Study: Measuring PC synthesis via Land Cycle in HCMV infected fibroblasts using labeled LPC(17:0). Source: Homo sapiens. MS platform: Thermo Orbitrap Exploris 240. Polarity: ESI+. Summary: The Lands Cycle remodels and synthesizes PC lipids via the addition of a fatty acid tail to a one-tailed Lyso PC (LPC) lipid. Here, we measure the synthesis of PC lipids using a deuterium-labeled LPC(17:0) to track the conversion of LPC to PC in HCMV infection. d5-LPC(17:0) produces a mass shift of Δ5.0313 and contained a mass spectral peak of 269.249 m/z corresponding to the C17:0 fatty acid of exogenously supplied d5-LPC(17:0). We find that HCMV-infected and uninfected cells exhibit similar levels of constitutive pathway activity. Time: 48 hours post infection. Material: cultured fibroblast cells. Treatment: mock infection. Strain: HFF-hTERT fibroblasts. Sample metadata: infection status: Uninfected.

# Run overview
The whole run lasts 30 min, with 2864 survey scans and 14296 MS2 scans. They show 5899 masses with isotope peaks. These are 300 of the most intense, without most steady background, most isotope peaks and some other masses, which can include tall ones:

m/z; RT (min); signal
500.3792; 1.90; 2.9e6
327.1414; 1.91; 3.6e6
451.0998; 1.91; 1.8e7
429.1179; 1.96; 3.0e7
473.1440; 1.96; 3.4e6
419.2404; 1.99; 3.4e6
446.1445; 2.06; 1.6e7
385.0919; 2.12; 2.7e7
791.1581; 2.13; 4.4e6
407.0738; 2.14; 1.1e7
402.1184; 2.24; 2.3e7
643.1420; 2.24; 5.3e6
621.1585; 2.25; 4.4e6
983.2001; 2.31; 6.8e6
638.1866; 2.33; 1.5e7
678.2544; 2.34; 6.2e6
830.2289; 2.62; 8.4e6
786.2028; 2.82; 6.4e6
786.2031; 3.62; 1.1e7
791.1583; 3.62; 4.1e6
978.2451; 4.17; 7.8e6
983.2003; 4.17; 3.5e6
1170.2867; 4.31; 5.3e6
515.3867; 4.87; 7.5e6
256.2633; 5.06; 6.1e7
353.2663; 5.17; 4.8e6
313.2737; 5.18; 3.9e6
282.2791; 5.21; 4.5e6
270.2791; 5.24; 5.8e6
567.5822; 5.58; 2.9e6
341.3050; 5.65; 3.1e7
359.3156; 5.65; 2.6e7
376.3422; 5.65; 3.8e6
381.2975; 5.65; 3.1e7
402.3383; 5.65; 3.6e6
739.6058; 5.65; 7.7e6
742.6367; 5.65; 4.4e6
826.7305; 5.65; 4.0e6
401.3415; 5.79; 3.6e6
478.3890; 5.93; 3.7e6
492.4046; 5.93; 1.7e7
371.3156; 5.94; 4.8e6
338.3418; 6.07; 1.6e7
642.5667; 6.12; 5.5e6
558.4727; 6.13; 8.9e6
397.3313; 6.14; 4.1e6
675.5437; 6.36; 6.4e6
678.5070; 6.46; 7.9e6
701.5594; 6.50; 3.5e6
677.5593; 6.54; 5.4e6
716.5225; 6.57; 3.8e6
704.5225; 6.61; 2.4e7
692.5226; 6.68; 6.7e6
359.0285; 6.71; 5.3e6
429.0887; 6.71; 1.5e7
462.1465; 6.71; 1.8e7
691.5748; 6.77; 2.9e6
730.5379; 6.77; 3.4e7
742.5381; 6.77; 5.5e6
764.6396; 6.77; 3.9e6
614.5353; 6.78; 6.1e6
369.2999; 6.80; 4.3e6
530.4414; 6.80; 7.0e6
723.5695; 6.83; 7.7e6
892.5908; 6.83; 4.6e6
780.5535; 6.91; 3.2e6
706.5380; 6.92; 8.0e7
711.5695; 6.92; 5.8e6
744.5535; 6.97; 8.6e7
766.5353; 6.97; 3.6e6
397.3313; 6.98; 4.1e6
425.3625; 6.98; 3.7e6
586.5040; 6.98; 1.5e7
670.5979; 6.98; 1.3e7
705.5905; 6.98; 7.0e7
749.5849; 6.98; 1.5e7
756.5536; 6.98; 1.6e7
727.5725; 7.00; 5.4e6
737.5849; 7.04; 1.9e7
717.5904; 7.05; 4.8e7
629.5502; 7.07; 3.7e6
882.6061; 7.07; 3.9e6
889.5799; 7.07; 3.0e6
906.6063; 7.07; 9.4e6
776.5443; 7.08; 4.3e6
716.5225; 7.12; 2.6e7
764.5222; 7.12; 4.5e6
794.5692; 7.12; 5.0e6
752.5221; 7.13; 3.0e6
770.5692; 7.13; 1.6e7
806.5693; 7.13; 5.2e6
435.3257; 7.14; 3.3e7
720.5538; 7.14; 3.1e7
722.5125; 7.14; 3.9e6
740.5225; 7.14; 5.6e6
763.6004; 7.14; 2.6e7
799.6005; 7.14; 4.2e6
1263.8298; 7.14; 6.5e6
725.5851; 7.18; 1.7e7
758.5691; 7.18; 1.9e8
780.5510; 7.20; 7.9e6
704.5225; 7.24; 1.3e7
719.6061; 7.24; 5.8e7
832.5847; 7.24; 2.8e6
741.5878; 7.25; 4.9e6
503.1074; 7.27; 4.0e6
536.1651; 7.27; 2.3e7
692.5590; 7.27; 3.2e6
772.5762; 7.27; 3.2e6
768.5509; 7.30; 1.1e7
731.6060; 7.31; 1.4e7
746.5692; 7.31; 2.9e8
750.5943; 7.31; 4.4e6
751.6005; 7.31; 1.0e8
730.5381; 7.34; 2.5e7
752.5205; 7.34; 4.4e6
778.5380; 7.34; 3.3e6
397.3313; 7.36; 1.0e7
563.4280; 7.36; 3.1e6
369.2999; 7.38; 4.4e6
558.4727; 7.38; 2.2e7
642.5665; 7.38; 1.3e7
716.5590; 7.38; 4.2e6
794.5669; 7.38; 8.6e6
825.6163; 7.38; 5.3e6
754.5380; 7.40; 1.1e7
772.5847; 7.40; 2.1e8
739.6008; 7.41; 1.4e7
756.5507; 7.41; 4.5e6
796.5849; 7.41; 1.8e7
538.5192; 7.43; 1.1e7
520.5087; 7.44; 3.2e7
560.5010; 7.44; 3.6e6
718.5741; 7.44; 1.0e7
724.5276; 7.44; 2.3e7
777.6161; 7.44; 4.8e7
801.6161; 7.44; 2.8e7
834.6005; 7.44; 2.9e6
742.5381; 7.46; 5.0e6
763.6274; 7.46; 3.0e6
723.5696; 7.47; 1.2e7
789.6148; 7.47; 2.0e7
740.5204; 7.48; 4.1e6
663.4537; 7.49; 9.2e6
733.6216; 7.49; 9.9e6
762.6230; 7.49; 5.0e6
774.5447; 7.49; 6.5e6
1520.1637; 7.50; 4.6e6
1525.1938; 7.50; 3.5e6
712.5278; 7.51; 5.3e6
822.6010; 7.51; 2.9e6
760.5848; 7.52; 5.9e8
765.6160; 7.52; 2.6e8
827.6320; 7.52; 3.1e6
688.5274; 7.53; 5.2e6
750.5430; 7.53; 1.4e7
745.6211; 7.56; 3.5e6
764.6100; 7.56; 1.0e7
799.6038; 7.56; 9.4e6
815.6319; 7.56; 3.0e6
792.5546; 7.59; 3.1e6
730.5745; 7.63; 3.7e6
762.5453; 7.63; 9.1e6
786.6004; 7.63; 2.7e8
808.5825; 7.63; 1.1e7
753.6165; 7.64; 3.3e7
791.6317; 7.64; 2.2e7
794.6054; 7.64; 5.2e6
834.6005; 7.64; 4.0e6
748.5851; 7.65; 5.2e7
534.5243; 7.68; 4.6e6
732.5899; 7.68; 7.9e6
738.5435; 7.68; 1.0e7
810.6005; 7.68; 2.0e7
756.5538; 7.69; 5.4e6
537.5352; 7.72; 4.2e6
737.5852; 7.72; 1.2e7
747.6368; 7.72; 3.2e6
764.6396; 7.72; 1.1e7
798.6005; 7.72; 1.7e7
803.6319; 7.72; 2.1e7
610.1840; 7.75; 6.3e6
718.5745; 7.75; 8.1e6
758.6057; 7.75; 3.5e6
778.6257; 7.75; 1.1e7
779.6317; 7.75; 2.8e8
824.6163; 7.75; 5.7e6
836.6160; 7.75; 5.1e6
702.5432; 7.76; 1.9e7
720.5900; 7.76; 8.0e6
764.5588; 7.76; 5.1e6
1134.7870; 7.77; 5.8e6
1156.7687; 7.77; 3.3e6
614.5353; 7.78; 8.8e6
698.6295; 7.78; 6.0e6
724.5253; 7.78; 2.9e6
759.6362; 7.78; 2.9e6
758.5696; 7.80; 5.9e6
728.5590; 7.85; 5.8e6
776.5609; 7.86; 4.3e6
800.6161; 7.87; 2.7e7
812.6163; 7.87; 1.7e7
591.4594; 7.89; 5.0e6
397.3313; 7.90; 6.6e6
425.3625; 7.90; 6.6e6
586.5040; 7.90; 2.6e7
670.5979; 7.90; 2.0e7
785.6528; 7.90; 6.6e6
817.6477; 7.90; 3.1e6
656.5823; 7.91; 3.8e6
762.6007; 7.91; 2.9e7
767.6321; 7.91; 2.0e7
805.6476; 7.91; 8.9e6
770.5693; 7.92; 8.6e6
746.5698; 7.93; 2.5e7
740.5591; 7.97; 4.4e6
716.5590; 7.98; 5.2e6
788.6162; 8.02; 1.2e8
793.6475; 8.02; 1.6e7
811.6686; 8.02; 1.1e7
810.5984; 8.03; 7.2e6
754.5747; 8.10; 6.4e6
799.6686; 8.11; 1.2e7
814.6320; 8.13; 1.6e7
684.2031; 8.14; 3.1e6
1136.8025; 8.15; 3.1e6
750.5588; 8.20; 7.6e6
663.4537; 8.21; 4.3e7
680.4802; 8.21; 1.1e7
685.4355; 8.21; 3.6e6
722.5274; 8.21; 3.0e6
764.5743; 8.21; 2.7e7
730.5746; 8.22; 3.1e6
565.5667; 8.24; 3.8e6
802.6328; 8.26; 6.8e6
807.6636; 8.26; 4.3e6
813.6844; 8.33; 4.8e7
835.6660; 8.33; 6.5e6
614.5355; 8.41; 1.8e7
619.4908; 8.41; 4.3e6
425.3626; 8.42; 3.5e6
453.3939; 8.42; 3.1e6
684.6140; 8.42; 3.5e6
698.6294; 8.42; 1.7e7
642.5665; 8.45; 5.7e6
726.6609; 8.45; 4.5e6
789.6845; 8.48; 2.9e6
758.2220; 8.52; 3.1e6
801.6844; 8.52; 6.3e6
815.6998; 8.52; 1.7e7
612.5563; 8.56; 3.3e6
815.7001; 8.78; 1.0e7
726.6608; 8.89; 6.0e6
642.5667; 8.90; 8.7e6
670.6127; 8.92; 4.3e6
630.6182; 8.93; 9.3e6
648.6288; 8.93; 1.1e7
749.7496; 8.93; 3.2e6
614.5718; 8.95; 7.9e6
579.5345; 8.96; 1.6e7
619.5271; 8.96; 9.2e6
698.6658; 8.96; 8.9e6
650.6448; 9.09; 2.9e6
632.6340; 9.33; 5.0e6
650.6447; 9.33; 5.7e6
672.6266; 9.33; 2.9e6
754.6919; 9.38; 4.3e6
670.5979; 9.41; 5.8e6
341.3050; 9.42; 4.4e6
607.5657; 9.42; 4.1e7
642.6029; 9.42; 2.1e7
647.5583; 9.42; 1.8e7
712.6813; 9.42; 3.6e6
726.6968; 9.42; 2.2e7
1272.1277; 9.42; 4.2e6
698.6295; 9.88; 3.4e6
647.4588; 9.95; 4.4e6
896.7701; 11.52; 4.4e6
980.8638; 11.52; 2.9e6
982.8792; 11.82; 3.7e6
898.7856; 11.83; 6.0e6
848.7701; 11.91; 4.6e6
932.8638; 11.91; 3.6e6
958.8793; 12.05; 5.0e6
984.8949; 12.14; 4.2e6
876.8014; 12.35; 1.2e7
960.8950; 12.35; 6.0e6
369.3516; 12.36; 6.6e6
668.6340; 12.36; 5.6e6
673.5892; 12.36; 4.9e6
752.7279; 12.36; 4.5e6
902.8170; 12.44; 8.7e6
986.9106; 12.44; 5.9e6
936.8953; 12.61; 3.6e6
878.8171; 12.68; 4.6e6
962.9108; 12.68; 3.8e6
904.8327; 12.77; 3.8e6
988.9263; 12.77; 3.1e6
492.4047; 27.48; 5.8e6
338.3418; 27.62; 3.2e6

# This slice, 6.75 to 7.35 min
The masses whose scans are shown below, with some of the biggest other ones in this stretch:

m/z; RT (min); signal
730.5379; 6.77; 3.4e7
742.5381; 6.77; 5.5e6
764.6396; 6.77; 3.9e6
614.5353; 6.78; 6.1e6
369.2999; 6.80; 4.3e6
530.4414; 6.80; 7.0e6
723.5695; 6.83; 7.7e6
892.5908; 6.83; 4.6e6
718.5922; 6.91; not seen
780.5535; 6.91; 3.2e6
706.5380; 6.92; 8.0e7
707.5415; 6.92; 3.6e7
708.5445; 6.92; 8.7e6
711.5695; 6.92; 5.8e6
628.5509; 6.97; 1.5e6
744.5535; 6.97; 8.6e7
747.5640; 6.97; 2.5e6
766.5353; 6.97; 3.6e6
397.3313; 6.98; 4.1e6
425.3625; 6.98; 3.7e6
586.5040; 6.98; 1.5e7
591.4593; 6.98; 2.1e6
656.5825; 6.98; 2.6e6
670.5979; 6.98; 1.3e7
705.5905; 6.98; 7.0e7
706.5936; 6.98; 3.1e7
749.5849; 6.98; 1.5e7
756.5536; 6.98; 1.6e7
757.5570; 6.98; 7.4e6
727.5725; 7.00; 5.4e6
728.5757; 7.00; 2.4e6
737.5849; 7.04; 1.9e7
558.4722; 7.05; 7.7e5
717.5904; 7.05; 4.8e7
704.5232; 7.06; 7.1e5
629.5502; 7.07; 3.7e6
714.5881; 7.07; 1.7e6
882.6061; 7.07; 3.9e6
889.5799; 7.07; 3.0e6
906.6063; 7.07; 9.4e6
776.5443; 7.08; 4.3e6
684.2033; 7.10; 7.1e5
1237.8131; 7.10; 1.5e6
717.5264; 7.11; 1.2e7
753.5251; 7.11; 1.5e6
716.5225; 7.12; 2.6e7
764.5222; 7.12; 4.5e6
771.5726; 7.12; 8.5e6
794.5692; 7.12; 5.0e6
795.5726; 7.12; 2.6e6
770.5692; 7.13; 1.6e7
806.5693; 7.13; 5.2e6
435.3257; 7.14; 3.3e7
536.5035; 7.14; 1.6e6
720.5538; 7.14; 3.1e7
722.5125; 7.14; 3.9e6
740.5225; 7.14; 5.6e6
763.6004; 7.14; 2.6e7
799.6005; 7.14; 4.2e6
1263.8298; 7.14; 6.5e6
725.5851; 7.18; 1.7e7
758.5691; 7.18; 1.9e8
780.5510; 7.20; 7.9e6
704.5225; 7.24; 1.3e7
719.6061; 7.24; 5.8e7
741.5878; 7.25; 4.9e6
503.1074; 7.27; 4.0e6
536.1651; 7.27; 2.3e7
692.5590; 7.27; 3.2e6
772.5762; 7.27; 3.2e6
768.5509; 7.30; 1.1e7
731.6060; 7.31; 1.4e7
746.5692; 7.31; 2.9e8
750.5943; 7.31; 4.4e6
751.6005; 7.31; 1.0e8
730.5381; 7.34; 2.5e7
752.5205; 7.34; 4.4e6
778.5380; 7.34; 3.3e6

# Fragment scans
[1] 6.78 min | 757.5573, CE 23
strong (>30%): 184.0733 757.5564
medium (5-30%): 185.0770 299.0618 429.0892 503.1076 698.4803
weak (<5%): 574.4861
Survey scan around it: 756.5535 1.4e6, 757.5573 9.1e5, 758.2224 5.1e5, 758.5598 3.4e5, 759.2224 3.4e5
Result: Likely the lipid PC 34:3 (C42H78NO8P, [M+H]+). What was isolated is the M+1 isotope of that ion. Confidence 0.89.

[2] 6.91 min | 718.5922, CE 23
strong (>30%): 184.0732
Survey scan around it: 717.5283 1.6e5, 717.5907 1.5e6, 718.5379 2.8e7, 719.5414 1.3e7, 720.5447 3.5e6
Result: Likely the lipid SM 35:1;O2 (C40H81N2O6P, [M+H]+). What was isolated is the M+1 isotope of that ion. Confidence 0.79.

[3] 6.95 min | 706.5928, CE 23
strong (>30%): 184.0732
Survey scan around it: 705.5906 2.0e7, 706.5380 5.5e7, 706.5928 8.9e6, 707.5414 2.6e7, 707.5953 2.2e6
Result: Likely the lipid SM 34:0;O2 (C39H81N2O6P, [M+H]+). What was isolated is the M+1 isotope of that ion. Confidence 0.87. The spectrum may be mixed.

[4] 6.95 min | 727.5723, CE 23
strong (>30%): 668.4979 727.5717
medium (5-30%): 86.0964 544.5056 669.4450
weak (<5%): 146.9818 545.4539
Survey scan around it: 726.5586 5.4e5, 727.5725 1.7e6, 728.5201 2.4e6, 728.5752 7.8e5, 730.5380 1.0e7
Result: Likely formula C39H81N2O6P ([M+Na]+, ion C39H81N2NaO6P+). Confidence 0.86.
Annotated peaks:
86.0964: C5H12N+
146.9818: C2H5NaO4P+
544.5056: C34H67NNaO2+
668.4979: C36H72NNaO6P+ loss of C3H9N
727.5717: C39H81N2NaO6P+ precursor

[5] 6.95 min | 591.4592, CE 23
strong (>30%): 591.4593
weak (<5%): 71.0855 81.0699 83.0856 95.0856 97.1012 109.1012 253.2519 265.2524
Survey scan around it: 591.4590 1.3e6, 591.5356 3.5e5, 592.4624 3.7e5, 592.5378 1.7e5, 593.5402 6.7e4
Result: Best ion formula, uncertain: C34H64NaO6+.
Annotated peaks:
71.0855: C5H11+
81.0699: C6H9+
83.0856: C6H11+
95.0856: C7H11+
97.1012: C7H13+
109.1012: C8H13+
253.2519: C17H33O+
265.2524: C18H33O+
591.4593: C34H64NaO6+ precursor

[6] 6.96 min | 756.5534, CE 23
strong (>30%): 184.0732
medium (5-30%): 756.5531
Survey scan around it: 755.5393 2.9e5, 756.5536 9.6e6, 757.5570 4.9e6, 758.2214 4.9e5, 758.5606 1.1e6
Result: Likely formula C42H78NO8P ([M+H]+, ion C42H79NO8P+). Confidence 0.86. Likely class: Glycerophospholipids. A better scan would help confirm this.
Annotated peaks:
184.0732: C5H15NO4P+
756.5531: C42H79NO8P+ precursor

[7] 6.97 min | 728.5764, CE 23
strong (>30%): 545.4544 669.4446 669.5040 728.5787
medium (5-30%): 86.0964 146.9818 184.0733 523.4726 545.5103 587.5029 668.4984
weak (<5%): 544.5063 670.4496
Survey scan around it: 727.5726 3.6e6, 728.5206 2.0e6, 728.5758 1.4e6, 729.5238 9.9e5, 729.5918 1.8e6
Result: Best ion formula, uncertain: C39H81N2NaO6P+. What was isolated is the M+1 isotope of that ion. The spectrum may be mixed.

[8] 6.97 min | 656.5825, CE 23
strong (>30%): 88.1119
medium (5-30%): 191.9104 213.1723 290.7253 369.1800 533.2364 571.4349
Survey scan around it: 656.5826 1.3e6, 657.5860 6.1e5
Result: Composition C39H78NO6+; not identified further. A better scan would help confirm this. Confidence 0.93.

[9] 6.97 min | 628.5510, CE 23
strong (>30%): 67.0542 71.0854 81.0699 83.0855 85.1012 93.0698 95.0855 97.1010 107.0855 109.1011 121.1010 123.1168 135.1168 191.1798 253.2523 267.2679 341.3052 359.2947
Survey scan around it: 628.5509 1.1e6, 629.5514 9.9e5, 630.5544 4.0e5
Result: Not annotated.

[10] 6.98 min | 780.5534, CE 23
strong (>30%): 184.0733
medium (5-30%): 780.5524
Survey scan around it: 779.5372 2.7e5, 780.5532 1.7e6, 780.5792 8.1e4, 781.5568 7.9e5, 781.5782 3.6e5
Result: Lipid: PC 36:5 (C44H78NO8P, [M+H]+).
Annotated peaks:
184.0733: C5H15NO4P+
780.5524: C44H79NO8P+ precursor

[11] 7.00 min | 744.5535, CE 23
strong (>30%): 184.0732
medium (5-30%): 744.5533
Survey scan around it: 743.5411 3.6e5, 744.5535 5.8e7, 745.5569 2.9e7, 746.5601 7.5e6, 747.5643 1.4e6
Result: Likely formula C41H78NO8P ([M+H]+, ion C41H79NO8P+). Confidence 0.78. Likely class: Glycerophospholipids. A better scan would help confirm this.
Annotated peaks:
184.0732: C5H15NO4P+
744.5533: C41H79NO8P+ precursor

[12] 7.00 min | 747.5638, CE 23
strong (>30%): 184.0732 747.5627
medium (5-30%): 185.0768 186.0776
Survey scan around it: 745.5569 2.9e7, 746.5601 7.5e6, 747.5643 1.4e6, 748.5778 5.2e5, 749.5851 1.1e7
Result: A weak lead: PC 32:2, C40H76NO8P, [M+NH4]+. This ion alone may not settle the call. Confidence 0.52.
Annotated peaks:
184.0732: C5H15NO4P+
747.5627: C40H80N2O8P+ precursor

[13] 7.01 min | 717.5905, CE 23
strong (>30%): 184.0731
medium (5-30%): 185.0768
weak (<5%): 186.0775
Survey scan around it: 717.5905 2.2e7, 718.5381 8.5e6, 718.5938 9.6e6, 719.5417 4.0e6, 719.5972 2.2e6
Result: Likely formula C40H81N2O6P ([M+H]+, ion C40H82N2O6P+). Confidence 0.99. Likely class: Sphingolipids.
Annotated peaks:
184.0731: C5H15NO4P+

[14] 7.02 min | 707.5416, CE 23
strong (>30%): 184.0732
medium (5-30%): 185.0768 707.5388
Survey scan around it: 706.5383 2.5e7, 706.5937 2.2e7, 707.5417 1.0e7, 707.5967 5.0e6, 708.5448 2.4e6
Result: Likely the lipid PC 30:0 (C38H76NO8P, [M+H]+). What was isolated is the M+1 isotope of that ion. Confidence 0.90.

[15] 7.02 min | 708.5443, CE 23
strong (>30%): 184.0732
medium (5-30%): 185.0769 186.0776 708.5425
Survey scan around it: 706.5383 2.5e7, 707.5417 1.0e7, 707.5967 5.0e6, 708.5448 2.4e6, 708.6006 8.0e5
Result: Likely the lipid PC 30:0 (C38H76NO8P, [M+H]+). What was isolated is the M+2 isotope of that ion. Confidence 0.90.

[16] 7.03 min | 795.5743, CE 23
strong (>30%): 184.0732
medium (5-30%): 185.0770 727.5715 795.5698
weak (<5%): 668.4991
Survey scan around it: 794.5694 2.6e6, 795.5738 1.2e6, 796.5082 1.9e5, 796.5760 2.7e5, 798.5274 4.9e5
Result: Best ion formula, uncertain: C45H81NO8P+.

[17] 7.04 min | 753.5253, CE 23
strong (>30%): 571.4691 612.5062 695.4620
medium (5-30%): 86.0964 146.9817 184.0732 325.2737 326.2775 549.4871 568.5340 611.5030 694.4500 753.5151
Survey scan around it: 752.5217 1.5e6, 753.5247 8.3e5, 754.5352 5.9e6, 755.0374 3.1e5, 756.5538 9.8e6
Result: Composition C42H75NO8P+; not identified further. What was isolated is the M+1 isotope of that ion.

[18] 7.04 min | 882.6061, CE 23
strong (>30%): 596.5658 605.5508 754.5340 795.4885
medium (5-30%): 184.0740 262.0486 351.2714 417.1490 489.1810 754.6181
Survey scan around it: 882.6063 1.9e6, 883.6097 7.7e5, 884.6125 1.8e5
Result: Best ion formula, uncertain: C45H89NO13P+. Confidence 0.63.
Annotated peaks:
184.0740: C5H15NO4P+
605.5508: C39H73O4+
754.6181: C44H84NO8+

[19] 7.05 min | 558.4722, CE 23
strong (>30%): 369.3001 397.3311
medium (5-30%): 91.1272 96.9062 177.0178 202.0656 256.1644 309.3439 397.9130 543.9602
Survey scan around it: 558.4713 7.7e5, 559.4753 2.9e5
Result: Likely formula C32H60O6 ([M+NH4]+, ion C32H64NO6+). Confidence 0.93. Likely class: Glycerolipids. A better scan would help confirm this.
Annotated peaks:
369.3001: C22H41O4+
397.3311: C24H45O4+

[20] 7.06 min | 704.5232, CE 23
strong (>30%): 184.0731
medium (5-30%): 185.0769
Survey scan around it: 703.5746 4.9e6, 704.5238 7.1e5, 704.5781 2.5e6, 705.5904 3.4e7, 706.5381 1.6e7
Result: Lipid PC 30:1 (C38H74NO8P, [M+H]+); chains and positions are not fixed. Confidence 0.98.
Annotated peaks:
184.0731: C5H15NO4P+

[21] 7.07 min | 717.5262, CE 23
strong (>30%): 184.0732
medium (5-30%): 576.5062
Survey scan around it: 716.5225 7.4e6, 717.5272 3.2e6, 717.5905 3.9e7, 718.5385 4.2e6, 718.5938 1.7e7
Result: Composition C39H75NO8P+; not identified further. Confidence 0.98. Likely class: Glycerophospholipids. What was isolated is the M+1 isotope of that ion. The spectrum may be mixed.

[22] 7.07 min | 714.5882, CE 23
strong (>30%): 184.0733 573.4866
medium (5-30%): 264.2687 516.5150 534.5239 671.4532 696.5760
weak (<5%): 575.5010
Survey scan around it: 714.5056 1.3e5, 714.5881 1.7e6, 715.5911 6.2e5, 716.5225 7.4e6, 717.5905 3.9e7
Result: Mass differences fit H2O to 696.5760, C6H12O6 to 534.5239.

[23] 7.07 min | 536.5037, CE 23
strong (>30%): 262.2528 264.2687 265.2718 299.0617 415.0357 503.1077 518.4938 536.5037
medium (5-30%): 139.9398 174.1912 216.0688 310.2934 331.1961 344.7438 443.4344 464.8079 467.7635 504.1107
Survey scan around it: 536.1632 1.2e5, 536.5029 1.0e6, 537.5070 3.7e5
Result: Best ion formula, uncertain: C34H66NO3+. A better scan would help confirm this.

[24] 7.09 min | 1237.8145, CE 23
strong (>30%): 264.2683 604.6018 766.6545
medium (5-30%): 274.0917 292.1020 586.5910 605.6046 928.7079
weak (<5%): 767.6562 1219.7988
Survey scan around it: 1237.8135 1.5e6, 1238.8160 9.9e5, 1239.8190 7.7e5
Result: Likely formula C63H116N2O21 ([M+H]+, ion C63H117N2O21+). Some main peaks are unassigned, so the spectrum may be mixed.

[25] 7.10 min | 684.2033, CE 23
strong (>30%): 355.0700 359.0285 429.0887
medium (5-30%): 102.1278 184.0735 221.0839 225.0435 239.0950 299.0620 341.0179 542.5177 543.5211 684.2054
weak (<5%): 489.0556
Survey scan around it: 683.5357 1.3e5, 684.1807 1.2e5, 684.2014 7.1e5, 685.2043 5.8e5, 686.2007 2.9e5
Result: Likely siloxane background ion. Confidence 0.95.

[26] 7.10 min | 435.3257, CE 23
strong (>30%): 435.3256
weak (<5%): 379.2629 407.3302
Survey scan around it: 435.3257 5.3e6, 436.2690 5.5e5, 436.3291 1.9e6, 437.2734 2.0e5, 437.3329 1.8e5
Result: Best ion formula, uncertain: C30H43O2+. Confidence 0.67.
Annotated peaks:
379.2629: C26H35O2+ loss of C4H8
407.3302: C29H43O+ loss of CO
435.3256: C30H43O2+ precursor

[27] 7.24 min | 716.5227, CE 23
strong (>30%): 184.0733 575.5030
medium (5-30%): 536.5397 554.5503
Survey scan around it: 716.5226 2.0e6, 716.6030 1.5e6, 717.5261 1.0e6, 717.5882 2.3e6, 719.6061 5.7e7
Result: Composition C39H75NO8P+; not identified further. Confidence 0.99.
Annotated peaks:
184.0733: C5H15NO4P+
536.5397: C35H70NO2+
554.5503: C35H72NO3+
575.5030: C37H67O4+

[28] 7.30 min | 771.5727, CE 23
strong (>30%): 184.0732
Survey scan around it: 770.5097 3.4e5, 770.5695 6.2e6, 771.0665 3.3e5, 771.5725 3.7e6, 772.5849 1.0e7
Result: Best ion formula, uncertain: C43H81NO8P+.

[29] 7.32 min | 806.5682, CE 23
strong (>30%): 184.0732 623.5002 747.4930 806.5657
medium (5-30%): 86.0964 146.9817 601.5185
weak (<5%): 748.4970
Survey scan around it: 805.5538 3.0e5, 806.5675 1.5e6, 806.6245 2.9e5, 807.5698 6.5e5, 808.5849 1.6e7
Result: Composition C44H82NNaO8P+; not identified further. Confidence 0.90. Likely class: Glycerophospholipids.
Annotated peaks:
86.0964: C5H12N+
146.9817: C2H5NaO4P+
601.5185: C39H69O4+
747.4930: C41H73NaO8P+ loss of C3H9N
806.5657: C44H82NNaO8P+ precursor

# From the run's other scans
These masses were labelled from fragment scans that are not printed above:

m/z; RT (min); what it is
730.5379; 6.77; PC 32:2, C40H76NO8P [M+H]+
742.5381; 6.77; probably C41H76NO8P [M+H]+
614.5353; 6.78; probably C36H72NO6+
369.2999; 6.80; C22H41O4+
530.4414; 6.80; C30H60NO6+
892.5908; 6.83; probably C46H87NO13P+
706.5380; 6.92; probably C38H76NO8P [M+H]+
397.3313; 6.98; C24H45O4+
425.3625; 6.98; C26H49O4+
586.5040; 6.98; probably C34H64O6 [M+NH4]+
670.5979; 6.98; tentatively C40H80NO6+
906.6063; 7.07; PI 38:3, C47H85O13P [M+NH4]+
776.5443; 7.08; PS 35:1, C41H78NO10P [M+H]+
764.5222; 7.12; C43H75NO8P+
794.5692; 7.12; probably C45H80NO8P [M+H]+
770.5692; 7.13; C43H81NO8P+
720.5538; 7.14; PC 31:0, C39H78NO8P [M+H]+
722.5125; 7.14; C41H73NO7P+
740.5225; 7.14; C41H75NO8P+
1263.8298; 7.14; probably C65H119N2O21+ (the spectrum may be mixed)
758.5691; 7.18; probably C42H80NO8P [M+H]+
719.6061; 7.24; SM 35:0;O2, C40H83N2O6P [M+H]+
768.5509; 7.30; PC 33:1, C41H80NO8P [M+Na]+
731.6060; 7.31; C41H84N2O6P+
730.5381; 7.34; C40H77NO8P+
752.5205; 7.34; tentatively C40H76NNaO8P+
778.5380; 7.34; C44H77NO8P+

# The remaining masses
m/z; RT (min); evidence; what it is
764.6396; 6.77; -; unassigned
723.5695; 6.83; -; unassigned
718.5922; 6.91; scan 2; perhaps an isotope peak of C40H82N2O6P+ (not in the survey scan, so doubtful)
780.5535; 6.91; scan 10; PC 36:5, C44H78NO8P [M+H]+
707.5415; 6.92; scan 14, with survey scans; probably an isotope peak of 706.5380
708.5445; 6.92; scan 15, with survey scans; probably an isotope peak of 706.5380
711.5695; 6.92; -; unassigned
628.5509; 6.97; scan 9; unassigned
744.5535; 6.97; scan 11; probably C41H78NO8P [M+H]+
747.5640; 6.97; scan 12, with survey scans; probably an isotope peak of 744.5535, and not the ion that its scan alone suggests
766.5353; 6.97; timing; probably [M+Na]+ of the molecule that gives 744.5535 (C41H78NO8P)
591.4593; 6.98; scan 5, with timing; probably [M+Na]+ of the molecule that gives 586.5040 (C34H64O6)
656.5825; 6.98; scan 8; probably C39H78NO6+
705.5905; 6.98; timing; probably [M+H]+ of the molecule that gives 727.5725 (C39H81N2O6P)
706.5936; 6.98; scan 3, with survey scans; probably an isotope peak of 705.5905
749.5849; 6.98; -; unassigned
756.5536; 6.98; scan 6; probably C42H78NO8P [M+H]+
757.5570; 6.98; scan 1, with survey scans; probably an isotope peak of 756.5536
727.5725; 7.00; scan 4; probably C39H81N2O6P [M+Na]+
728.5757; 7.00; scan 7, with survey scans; probably an isotope peak of 727.5725
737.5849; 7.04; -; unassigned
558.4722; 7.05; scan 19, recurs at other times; probably C32H60O6 [M+NH4]+ (perhaps background, or a peak's tail)
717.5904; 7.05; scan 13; probably C40H81N2O6P [M+H]+
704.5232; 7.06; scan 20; PC 30:1, C38H74NO8P [M+H]+
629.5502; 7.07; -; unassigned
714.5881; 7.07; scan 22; unassigned
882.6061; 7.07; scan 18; tentatively C45H89NO13P+
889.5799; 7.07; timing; probably [M+H]+ of the molecule that gives 906.6063 (PI 38:3)
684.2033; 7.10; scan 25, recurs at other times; probably a siloxane background ion (perhaps background, or a peak's tail)
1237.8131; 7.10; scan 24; probably C63H116N2O21 [M+H]+ (the spectrum may be mixed)
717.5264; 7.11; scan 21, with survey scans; probably an isotope peak of 716.5225
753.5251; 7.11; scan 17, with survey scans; probably an isotope peak of 752.5221
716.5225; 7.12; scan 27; C39H75NO8P+
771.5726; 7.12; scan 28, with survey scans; probably an isotope peak of 770.5692
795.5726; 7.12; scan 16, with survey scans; probably an isotope peak of 794.5692
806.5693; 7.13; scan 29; C44H82NNaO8P+
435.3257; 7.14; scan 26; tentatively C30H43O2+
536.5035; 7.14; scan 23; tentatively C34H66NO3+
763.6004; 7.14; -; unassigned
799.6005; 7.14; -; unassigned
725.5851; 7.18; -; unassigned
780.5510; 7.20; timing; probably [M+Na]+ of the molecule that gives 758.5691 (C42H80NO8P)
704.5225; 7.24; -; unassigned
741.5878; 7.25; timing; probably [M+Na]+ of the molecule that gives 719.6061 (SM 35:0;O2)
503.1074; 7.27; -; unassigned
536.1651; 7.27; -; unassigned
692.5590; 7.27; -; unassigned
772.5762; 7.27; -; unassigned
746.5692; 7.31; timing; probably [M+H]+ of the molecule that gives 768.5509 (PC 33:1)
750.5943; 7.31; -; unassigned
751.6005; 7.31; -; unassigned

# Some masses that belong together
- At 6.97 min, 2 masses probably come from one molecule, C41H78NO8P: 744.5535 [M+H]+ and 766.5353 [M+Na]+.
- At 6.98 min, 2 masses probably come from one molecule, C34H64O6: 586.5040 [M+NH4]+ and 591.4593 [M+Na]+.
- At 7.00 min, 2 masses probably come from one molecule, C39H81N2O6P: 727.5725 [M+Na]+ and 705.5905 [M+H]+.
- At 7.07 min, 2 masses probably come from one molecule, PI 38:3 (C47H85O13P): 906.6063 [M+NH4]+ and 889.5799 [M+H]+.
- At 7.18 min, 2 masses probably come from one molecule, C42H80NO8P: 758.5691 [M+H]+ and 780.5510 [M+Na]+.
- At 7.24 min, 2 masses probably come from one molecule, SM 35:0;O2 (C40H83N2O6P): 719.6061 [M+H]+ and 741.5878 [M+Na]+.
- At 7.30 min, 2 masses probably come from one molecule, PC 33:1 (C41H80NO8P): 768.5509 [M+Na]+ and 746.5692 [M+H]+.